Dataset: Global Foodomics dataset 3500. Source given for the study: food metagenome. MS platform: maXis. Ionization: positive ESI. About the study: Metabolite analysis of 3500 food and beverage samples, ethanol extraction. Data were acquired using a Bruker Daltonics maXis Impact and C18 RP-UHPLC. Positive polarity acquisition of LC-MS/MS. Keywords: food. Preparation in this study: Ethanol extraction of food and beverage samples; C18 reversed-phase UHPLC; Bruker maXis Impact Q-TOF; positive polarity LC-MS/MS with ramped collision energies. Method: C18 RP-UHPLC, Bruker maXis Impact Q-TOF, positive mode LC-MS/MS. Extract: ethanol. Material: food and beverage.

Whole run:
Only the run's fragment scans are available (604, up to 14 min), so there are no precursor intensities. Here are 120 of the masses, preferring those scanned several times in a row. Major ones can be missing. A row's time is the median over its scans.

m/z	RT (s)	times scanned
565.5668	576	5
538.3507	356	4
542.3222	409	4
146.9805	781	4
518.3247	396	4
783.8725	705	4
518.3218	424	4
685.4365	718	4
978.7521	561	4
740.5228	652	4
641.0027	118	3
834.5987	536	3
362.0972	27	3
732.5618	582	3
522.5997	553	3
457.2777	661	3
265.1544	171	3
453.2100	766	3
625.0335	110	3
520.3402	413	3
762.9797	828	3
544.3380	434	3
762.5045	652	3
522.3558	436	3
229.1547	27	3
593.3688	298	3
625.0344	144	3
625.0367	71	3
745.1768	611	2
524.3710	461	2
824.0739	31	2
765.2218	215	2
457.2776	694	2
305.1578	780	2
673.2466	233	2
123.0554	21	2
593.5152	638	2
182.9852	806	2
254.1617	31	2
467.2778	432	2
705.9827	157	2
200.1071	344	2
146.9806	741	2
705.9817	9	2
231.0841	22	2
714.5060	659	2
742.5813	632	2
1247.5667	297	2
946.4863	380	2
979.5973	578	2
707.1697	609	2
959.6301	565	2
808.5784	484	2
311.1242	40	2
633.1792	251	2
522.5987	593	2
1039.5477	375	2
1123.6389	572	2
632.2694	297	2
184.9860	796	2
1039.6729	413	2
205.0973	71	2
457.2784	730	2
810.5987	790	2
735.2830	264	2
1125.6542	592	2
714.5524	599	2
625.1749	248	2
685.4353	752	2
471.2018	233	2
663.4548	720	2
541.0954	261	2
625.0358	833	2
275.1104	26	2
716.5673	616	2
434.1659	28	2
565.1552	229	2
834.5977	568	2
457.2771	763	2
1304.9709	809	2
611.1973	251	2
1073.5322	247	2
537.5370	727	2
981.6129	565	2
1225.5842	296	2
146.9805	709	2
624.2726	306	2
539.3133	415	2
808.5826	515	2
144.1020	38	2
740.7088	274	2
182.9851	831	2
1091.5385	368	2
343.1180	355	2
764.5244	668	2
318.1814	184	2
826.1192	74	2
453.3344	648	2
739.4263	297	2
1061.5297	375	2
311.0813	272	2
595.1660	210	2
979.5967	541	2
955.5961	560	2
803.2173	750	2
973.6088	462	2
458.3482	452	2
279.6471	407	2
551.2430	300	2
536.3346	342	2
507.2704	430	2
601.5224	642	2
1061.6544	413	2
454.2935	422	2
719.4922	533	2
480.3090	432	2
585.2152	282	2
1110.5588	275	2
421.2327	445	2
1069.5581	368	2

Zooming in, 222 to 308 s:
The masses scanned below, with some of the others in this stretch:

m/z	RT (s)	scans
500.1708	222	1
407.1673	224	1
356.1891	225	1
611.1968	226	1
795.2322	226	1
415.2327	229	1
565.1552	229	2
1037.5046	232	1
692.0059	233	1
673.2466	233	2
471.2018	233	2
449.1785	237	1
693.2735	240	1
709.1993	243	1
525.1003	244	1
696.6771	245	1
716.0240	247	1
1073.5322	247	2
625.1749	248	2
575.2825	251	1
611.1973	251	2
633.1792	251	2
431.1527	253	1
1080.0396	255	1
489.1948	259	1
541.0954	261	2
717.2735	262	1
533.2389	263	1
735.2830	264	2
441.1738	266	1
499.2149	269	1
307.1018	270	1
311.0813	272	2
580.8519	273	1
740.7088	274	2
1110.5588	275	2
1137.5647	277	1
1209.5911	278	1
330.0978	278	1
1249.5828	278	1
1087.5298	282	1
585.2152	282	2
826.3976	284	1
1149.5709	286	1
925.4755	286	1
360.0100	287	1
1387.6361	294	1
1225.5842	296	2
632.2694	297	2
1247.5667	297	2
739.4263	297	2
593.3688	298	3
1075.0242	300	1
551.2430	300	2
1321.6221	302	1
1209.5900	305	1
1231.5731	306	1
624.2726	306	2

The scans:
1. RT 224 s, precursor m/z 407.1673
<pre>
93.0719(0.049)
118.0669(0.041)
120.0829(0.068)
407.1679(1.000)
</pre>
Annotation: Best ion formula, uncertain: C19H28NaO8+. This ion alone may not settle the call.

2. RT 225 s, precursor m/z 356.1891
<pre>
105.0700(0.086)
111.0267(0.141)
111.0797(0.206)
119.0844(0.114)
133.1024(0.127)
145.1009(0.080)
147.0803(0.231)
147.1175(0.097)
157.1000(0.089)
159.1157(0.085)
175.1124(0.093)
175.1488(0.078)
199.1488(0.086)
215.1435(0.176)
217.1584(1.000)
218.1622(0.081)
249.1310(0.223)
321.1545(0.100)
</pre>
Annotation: Composition C18H30NO4S+; not identified further. (p = 0.93)

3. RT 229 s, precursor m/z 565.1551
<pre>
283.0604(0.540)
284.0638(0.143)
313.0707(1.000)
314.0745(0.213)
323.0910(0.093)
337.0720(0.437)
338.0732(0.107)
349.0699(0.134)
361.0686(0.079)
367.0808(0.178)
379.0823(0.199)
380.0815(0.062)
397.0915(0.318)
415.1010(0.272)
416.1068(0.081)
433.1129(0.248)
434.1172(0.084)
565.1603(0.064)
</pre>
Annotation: C26H29O14+; most likely C26H28O14 as [M+H]+. No structure assigned. (p = 0.92).
Possible structures for C26H28O14 [M+H]+ (probability): O=c1cc(-c2ccc(O)cc2)oc2c(C3OC(CO)C(O)C(O)C3OC3OCC(O)C(O)C3O)c(O)cc(O)c12, p=33%; Isovitexin 2''-O-arabinoside, O=c1cc(-c2ccc(O)cc2)oc2cc(O)c(C3OC(CO)C(O)C(O)C3OC3OCC(O)C(O)C3O)c(O)c12, p=13%; something else, p=54%

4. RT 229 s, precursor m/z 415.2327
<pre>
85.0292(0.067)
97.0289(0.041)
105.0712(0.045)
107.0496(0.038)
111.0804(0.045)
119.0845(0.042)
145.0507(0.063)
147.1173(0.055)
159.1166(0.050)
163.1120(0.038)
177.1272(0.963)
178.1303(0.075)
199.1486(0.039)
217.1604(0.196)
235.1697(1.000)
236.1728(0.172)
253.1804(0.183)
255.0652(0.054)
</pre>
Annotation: Level 3: related to the [M+H]+ ion of 3,5,5-Trimethyl-4-[3-(beta-D-glucopyranosyloxy)butyl]-2-cyclohexene-1-one, CC1=CC(=O)CC(C)(C)C1CCC(C)OC1OC(CO)C(O)C(O)C1O, with +C2H2O (+42.0106 Da). Formula C21H34O8, [M+H]+. The link is tentative.

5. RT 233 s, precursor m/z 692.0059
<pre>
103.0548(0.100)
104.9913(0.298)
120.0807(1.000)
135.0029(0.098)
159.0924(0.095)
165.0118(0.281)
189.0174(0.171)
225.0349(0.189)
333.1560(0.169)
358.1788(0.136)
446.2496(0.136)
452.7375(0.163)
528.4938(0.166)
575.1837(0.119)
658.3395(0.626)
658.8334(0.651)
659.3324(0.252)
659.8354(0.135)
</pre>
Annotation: Fragments with one fitting formula: 159.0924 C10H11N2+, 120.0807 C8H10N+, 103.0548 C8H7+. Often a marker: 120.0807 (phenylalanine immonium); isomers are possible. Formula: undetermined. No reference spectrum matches.

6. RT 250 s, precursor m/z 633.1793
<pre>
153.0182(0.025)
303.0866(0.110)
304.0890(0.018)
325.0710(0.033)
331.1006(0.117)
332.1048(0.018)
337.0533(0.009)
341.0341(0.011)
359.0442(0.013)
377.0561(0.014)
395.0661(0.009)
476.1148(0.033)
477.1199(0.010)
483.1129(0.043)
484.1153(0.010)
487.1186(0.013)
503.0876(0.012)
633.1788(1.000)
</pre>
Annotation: [M+Na]+ of C28H34O15: Hesperidin, COc1ccc(C2CC(=O)c3c(O)cc(OC4OC(COC5OC(C)C(O)C(O)C5O)C(O)C(O)C4O)cc3O2)cc1O, or an isomer much like it. (p = 0.90).
Possible structures for C28H34O15 [M+Na]+ (probability): Hesperidin, COc1ccc(C2CC(=O)c3c(O)cc(OC4OC(COC5OC(C)C(O)C(O)C5O)C(O)C(O)C4O)cc3O2)cc1O, p=31%; Neohesperidin, COc1ccc(C2CC(=O)c3c(O)cc(OC4OC(CO)C(O)C(O)C4OC4OC(C)C(O)C(O)C4O)cc3O2)cc1O, p=10%; COc1cc(C2CC(=O)c3c(O)cc(OC4OC(CO)C(O)C(O)C4OC4OC(C)C(O)C(O)C4O)cc3O2)ccc1O, p=4%; something else, p=55%

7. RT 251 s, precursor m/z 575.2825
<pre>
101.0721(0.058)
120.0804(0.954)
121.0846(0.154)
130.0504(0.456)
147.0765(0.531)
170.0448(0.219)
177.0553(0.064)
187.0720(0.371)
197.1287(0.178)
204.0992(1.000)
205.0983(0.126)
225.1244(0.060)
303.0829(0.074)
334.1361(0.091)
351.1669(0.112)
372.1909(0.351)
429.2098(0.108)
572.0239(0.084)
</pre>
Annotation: C27H39N6O8+; most likely C27H38N6O8 as [M+H]+. No structure assigned. (p = 0.97). Likely class: Polypeptides.
Possible structures for C27H38N6O8 [M+H]+ (probability): CCC(C)C(NC(=O)C1CCC(=O)N1)C(=O)NC(Cc1ccccc1)C(=O)NCC(=O)NC(CCC(N)=O)C(=O)O (in silico), p=8%; CC(C)CC(NC(=O)C1CCC(=O)N1)C(=O)NC(Cc1ccccc1)C(=O)NCC(=O)NC(CCC(N)=O)C(=O)O (in silico), p=5%; something else, p=87%

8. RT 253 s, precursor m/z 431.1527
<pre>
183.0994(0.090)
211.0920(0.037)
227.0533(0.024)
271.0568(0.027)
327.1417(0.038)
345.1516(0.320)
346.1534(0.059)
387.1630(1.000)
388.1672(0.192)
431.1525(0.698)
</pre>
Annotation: C17H28NaO11+; most likely C17H28O11 as [M+Na]+. No structure assigned. (p = 0.97)

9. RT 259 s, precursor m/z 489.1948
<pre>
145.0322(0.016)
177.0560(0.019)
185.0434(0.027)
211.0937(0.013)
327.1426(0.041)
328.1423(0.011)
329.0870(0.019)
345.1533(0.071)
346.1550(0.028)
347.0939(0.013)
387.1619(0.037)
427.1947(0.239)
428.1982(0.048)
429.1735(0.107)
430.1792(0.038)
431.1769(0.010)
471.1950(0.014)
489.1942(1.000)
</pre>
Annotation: C20H34NaO12+; most likely C20H34O12 as [M+Na]+. No structure assigned. (p = 0.97) Likely class: Saccharolipids.

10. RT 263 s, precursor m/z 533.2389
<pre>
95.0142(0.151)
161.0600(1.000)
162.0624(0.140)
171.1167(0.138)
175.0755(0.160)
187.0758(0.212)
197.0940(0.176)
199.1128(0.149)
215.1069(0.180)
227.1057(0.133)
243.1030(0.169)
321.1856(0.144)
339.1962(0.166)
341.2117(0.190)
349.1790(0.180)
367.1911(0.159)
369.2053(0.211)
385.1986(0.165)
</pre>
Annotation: C28H37O10+; most likely C28H36O10 as [M+H]+. No structure assigned. (p = 0.95).
Possible structures for C28H36O10 [M+H]+ (probability): Nomilinic acid, CC(=O)OC(CC(=O)O)C1(C)C(C(C)(C)O)CC(=O)C2(C)C1CCC1(C)C(c3ccoc3)OC(=O)C3OC312, p=48%; CC(=O)OC(C)(C)C1C(=O)CC2(C)C(CCC3(C)C(c4ccoc4)OC(=O)C4OC432)C1(C)C(O)CC(=O)O, p=6%; CC(=O)OC1CC2C(C)(C)OC(=O)CC(O)C2(C)C2C(O)CC3(C)C(c4ccoc4)OC(=O)C4OC43C12C, p=5%; something else, p=41%

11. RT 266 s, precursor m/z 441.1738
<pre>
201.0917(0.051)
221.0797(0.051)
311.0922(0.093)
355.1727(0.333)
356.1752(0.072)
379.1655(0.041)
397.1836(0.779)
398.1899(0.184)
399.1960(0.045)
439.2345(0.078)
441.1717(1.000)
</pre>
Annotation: C19H30NaO10+; most likely C19H30O10 as [M+Na]+. No structure assigned. (p = 0.90)

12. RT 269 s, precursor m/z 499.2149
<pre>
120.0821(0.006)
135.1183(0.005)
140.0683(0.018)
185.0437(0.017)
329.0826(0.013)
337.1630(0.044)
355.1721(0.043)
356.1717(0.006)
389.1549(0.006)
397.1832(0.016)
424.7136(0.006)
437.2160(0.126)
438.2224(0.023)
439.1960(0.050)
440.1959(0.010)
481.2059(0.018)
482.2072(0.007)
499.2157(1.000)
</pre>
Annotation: C22H36NaO11+; most likely C22H36O11 as [M+Na]+. No structure assigned. (p = 0.98).
Possible structures for C22H36O11 [M+Na]+ (probability): CC(O)(CC(=O)O)CC(=O)OCC1OC(OC2CC3C(O)CC2(C)C3(C)C)C(O)C(O)C1O, p=21%; something else, p=79%

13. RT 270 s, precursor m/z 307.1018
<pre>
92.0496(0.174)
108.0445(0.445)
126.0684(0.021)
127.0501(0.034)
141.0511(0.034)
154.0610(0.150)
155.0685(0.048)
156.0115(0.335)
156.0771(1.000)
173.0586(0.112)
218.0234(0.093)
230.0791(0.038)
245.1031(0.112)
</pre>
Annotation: Fragments with one fitting formula: 156.0771 C6H10N3O2+, 154.0610 C6H8N3O2+, 108.0445 C6H6NO+, 92.0496 C6H6N+. Formula: undetermined. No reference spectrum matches.

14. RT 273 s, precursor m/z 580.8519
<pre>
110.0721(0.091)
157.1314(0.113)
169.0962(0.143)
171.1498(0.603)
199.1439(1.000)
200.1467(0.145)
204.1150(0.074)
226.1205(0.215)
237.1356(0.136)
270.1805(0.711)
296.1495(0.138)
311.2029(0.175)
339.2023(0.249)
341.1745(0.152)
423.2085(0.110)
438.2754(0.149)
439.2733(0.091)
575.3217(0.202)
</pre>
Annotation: Fragments with one fitting formula: 171.1498 C9H19N2O+. Formula: undetermined. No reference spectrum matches.

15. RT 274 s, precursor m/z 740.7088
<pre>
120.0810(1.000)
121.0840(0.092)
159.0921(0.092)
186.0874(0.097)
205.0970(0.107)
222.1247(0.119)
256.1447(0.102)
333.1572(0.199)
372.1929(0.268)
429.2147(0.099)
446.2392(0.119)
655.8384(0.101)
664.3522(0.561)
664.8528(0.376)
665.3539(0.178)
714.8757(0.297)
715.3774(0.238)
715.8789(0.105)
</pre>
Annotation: Fragments with one fitting formula: 159.0921 C10H11N2+, 120.0810 C8H10N+. Often a marker: 120.0810 (phenylalanine immonium); isomers are possible. Formula: undetermined. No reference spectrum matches.

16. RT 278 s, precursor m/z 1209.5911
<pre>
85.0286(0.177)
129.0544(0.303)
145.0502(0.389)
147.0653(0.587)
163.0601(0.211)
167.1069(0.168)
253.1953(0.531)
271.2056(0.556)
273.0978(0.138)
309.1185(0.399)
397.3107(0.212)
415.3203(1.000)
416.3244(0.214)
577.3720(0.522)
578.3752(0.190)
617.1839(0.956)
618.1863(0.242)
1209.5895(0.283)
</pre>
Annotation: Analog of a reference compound (CC1OC(OC2C(CO)OC(OC3CCC4(C)C(=CCC5C4CCC4(C)C5CC5OC6(CCC(C)(COC7OC(CO)C(O)C(O)C7O)O6)C(C)C54)C3)C(OC3OC(CO)C(O)C(OC4OC(CO)C(O)C(O)C4O)C3O)C2O)C(O)C(O)C1O); mass difference -15.9949, -O. So [M+H]+ of C57H92O27. The scaffold is a hypothesis.

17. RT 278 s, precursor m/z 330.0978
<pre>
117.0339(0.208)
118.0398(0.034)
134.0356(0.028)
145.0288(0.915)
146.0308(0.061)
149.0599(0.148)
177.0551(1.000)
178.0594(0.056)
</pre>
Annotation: Composition C17H16NO6+; not identified further. (p = 1.00)

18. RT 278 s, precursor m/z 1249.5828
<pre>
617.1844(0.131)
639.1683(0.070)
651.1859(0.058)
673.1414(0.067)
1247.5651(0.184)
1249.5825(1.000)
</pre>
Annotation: Composition C57H94NaO28+; not identified further. This ion alone may not settle the call.

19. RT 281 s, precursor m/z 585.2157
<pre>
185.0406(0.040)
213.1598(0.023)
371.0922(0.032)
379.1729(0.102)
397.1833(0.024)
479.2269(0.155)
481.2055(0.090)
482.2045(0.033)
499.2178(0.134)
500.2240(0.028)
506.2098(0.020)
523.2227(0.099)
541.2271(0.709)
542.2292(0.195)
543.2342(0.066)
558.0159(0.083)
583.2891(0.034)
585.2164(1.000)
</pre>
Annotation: C25H38NaO14+; most likely C25H38O14 as [M+Na]+. No structure assigned. (p = 0.98)

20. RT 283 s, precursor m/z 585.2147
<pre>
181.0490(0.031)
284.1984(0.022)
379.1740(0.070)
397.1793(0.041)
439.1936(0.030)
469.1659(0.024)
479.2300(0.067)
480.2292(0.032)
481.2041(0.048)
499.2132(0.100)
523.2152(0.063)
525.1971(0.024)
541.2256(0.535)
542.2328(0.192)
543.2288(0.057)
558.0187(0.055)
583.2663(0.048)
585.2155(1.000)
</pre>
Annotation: C25H38NaO14+; most likely C25H38O14 as [M+Na]+. No structure assigned. (p = 0.97)

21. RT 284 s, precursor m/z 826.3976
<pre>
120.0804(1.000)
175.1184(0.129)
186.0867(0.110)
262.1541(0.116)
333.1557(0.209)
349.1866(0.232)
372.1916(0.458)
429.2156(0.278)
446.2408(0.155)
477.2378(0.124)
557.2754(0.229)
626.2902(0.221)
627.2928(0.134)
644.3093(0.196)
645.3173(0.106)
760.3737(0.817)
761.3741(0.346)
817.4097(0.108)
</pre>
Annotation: Fragments with one fitting formula: 120.0804 C8H10N+. Often a marker: 120.0804 (phenylalanine immonium); isomers are possible. Formula: undetermined. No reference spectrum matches.

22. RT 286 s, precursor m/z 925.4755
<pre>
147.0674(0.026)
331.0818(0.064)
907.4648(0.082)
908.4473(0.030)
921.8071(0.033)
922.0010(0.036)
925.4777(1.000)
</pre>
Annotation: Mass differences fit H2O to 907.4648. Best ion formula, uncertain: C45H74NaO18+. A better scan would help confirm this. (p = 0.75)

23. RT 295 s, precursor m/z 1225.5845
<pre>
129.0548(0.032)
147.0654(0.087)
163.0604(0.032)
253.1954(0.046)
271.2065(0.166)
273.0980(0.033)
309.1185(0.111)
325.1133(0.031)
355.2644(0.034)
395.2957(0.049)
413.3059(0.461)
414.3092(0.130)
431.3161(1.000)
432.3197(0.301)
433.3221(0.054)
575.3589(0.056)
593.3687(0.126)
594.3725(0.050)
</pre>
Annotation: Level 2: C57H92O28 | [M+H]+ | C1(C)OC(OC2C(CO)OC(OC3CCC4(C)C(=CCC5C4CCC4(C)C5CC5OC6(CCC(C)(COC7OC(CO)C(O)C(O)C7O)O6)C(C)C54)C3)C(OC3OC(CO)C(O)C(OC4OC(CO)C(O)C(O)C4O)C3O)C2O)C(O)C(O)C1O Stereochemistry is not determined.

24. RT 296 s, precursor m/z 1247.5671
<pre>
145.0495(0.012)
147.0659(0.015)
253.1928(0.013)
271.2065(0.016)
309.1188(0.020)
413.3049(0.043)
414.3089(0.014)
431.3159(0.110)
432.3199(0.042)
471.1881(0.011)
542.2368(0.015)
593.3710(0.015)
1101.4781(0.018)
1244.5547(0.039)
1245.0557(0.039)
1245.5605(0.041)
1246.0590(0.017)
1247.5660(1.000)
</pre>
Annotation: Appears at about the same time as scan 23, and the two masses fit one molecule, C57H92O28, as [M+H]+ there and [M+Na]+ here. So this ion is probably C57H92NaO28+.
Possible structures for C57H92O28 [M+Na]+ (probability): Avenacoside B, CC1OC(OC2C(OC3CCC4(C)C(=CCC5C4CCC4(C)C5CC5OC6(CCC(C)(COC7OC(CO)C(O)C(O)C7O)O6)C(C)C54)C3)OC(CO)C(OC3OC(CO)C(O)C(OC4OC(CO)C(O)C(O)C4O)C3O)C2O)C(O)C(O)C1O, p=11%; CC1OC(OC2C(CO)OC(OC3CCC4(C)C(=CCC5C4CCC4(C)C5CC5OC6(CCC(C)(COC7OC(CO)C(O)C(O)C7O)O6)C(C)C54)C3)C(OC3OC(CO)C(O)C(OC4OC(CO)C(O)C(O)C4O)C3O)C2O)C(O)C(O)C1O, p=10%; CC1OC(OCC2OC(OC3CCC4(C)C(=CCC5C4CCC4(C)C5CC5OC6(CCC(C)(COC7OC(CO)C(O)C(O)C7O)O6)C(C)C54)C3)C(OC3OC(CO)C(O)C(OC4OC(CO)C(O)C(O)C4O)C3O)C(O)C2O)C(O)C(O)C1O, p=8%; CC1OC(OC2C(CO)OC(OC3C(OC4CCC5(C)C(=CCC6C5CCC5(C)C6CC6OC7(CCC(C)(COC8OC(CO)C(O)C(O)C8O)O7)C(C)C65)C4)OC(CO)C(O)C3O)C(O)C2OC2OC(CO)C(O)C(O)C2O)C(O)C(O)C1O, p=3%; something else, p=68%

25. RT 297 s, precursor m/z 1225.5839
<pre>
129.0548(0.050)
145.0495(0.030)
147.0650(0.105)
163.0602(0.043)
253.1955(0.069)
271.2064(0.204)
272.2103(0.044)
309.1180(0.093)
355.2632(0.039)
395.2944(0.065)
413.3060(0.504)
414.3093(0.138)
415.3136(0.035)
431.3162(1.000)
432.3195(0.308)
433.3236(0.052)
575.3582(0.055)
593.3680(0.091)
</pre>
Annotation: [M+H]+ of C57H92O28; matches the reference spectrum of CC1OC(OC2C(CO)OC(OC3CCC4(C)C(=CCC5C4CCC4(C)C5CC5OC6(CCC(C)(COC7OC(CO)C(O)C(O)C7O)O6)C(C)C54)C3)C(OC3OC(CO)C(O)C(OC4OC(CO)C(O)C(O)C4O)C3O)C2O)C(O)C(O)C1O. A positional isomer or stereoisomer could give the same spectrum.

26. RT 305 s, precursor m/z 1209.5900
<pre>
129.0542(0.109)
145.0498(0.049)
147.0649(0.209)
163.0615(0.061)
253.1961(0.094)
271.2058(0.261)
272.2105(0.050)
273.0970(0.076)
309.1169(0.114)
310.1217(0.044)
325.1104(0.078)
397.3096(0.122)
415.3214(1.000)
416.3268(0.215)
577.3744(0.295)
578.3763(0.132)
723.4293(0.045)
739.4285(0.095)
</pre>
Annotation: Composition C57H93O27+; not identified further. (p = 0.97).
Possible structures (probability): CC1CCC2(OC1)OC1CC3C4CC=C5CC(OC6OC(CO)C(OC7OC(CO)C(O)C(OC8OC(COC9OC(CO)C(O)C(O)C9O)C(O)C(O)C8O)C7O)C(O)C6OC6OC(C)C(O)C(O)C6O)CCC5(C)C4CCC3(C)C1C2C as [M+H]+, p=8%; CC1=C(CCC(C)COC2OC(CO)C(O)C(O)C2O)OC2CC3C4CC=C5CC(OC6OC(CO)C(OC7OC(CO)C(O)C(OC8OC(CO)C(O)C(O)C8O)C7O)C(O)C6OC6OC(C)C(O)C(O)C6O)CCC5(C)C4CCC3(C)C12 as [M+H]+, p=7%; Trigoneoside XIIIa, CC(CCC1(O)OC2CC3C4CC=C5CC(OC6OC(CO)C(OC7OC(CO)C(O)C(OC8OC(CO)C(O)C(O)C8O)C7O)C(O)C6OC6OC(C)C(O)C(O)C6O)CCC5(C)C4CCC3(C)C2C1C)COC1OC(CO)C(O)C(O)C1O as [M+H-H2O]+, p=5%; something else, p=80%

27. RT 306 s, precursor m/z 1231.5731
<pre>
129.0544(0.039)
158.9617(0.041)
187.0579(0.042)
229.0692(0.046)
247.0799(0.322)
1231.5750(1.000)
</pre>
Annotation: Best ion formula, uncertain: C57H92NaO27+. (p = 0.53).
Possible structures for C57H92O27 [M+Na]+ (probability): CC1CCC2(OC1)OC1CC3C4CC=C5CC(OC6OC(CO)C(OC7OC(CO)C(O)C(OC8OC(COC9OC(CO)C(O)C(O)C9O)C(O)C(O)C8O)C7O)C(O)C6OC6OC(C)C(O)C(O)C6O)CCC5(C)C4CCC3(C)C1C2C, p=22%; something else, p=78%

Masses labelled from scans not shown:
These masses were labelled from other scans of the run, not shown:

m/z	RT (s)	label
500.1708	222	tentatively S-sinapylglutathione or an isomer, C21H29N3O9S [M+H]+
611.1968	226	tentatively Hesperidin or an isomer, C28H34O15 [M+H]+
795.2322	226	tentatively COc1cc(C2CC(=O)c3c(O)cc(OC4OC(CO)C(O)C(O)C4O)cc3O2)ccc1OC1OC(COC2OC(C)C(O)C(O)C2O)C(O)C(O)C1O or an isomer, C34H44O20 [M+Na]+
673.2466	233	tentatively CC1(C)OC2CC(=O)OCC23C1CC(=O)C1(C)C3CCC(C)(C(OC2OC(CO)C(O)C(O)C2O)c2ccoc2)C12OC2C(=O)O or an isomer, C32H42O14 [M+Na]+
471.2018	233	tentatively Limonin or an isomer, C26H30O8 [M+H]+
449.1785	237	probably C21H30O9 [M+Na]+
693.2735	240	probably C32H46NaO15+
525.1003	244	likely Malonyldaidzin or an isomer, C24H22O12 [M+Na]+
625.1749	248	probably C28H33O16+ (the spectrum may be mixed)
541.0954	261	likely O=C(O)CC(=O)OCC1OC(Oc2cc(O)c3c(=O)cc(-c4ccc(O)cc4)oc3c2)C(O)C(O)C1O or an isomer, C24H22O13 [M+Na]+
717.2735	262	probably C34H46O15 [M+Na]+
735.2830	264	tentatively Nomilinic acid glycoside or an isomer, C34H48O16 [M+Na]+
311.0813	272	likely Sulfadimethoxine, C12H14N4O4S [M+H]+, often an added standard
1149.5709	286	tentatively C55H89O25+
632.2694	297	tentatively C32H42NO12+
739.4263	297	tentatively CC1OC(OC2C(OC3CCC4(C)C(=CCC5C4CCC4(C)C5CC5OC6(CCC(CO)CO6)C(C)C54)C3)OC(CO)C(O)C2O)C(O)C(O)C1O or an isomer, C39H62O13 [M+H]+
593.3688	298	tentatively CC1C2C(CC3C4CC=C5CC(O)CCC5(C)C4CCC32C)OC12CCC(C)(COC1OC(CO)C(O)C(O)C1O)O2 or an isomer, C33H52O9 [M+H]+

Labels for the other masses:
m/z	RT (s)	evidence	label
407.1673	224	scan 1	tentatively C19H28NaO8+
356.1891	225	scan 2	C18H30NO4S+
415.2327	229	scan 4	probably C21H34O8 [M+H]+
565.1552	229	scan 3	probably C26H28O14 [M+H]+
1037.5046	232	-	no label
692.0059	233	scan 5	no label
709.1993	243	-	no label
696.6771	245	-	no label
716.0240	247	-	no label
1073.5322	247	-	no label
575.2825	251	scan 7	probably C27H38N6O8 [M+H]+
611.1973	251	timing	probably [M+H]+ of the molecule that gives 633.1792 (Hesperidin or an isomer)
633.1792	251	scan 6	Hesperidin or an isomer, C28H34O15 [M+Na]+
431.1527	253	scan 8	probably C17H28O11 [M+Na]+
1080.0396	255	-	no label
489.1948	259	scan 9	probably C20H34O12 [M+Na]+
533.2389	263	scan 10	probably C28H36O10 [M+H]+
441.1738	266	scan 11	probably C19H30O10 [M+Na]+
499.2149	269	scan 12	probably C22H36O11 [M+Na]+
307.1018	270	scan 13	no label
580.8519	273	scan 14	no label
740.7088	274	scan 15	no label
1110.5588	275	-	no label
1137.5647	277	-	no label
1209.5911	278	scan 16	probably C57H92O27 [M+H]+
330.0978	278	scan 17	C17H16NO6+
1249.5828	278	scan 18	probably C57H94NaO28+
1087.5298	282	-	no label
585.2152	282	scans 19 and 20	probably C25H38O14 [M+Na]+
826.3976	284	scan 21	no label
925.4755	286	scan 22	tentatively C45H74NaO18+
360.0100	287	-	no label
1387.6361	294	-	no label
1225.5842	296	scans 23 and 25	putatively CC1OC(OC2C(CO)OC(OC3CCC4(C)C(=CCC5C4CCC4(C)C5CC5OC6(CCC(C)(COC7OC(CO)C(O)C(O)C7O)O6)C(C)C54)C3)C(OC3OC(CO)C(O)C(OC4OC(CO)C(O)C(O)C4O)C3O)C2O)C(O)C(O)C1O or an isomer, C57H92O28 [M+H]+
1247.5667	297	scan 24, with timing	probably [M+Na]+ of the molecule that gives 1225.5842 (C57H92O28)
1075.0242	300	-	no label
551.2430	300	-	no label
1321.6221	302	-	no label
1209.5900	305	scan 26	C57H93O27+
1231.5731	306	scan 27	tentatively C57H92NaO27+
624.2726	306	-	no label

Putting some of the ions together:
- At 251 s, 2 masses probably come from one molecule, Hesperidin or an isomer (C28H34O15): 633.1792 [M+Na]+ and 611.1973 [M+H]+.
- At 296 s, 2 masses probably come from one molecule, putatively CC1OC(OC2C(CO)OC(OC3CCC4(C)C(=CCC5C4CCC4(C)C5CC5OC6(CCC(C)(COC7OC(CO)C(O)C(O)C7O)O6)C(C)C54)C3)C(OC3OC(CO)C(O)C(OC4OC(CO)C(O)C(O)C4O)C3O)C2O)C(O)C(O)C1O or an isomer (C57H92O28): 1225.5842 [M+H]+ and 1247.5667 [M+Na]+.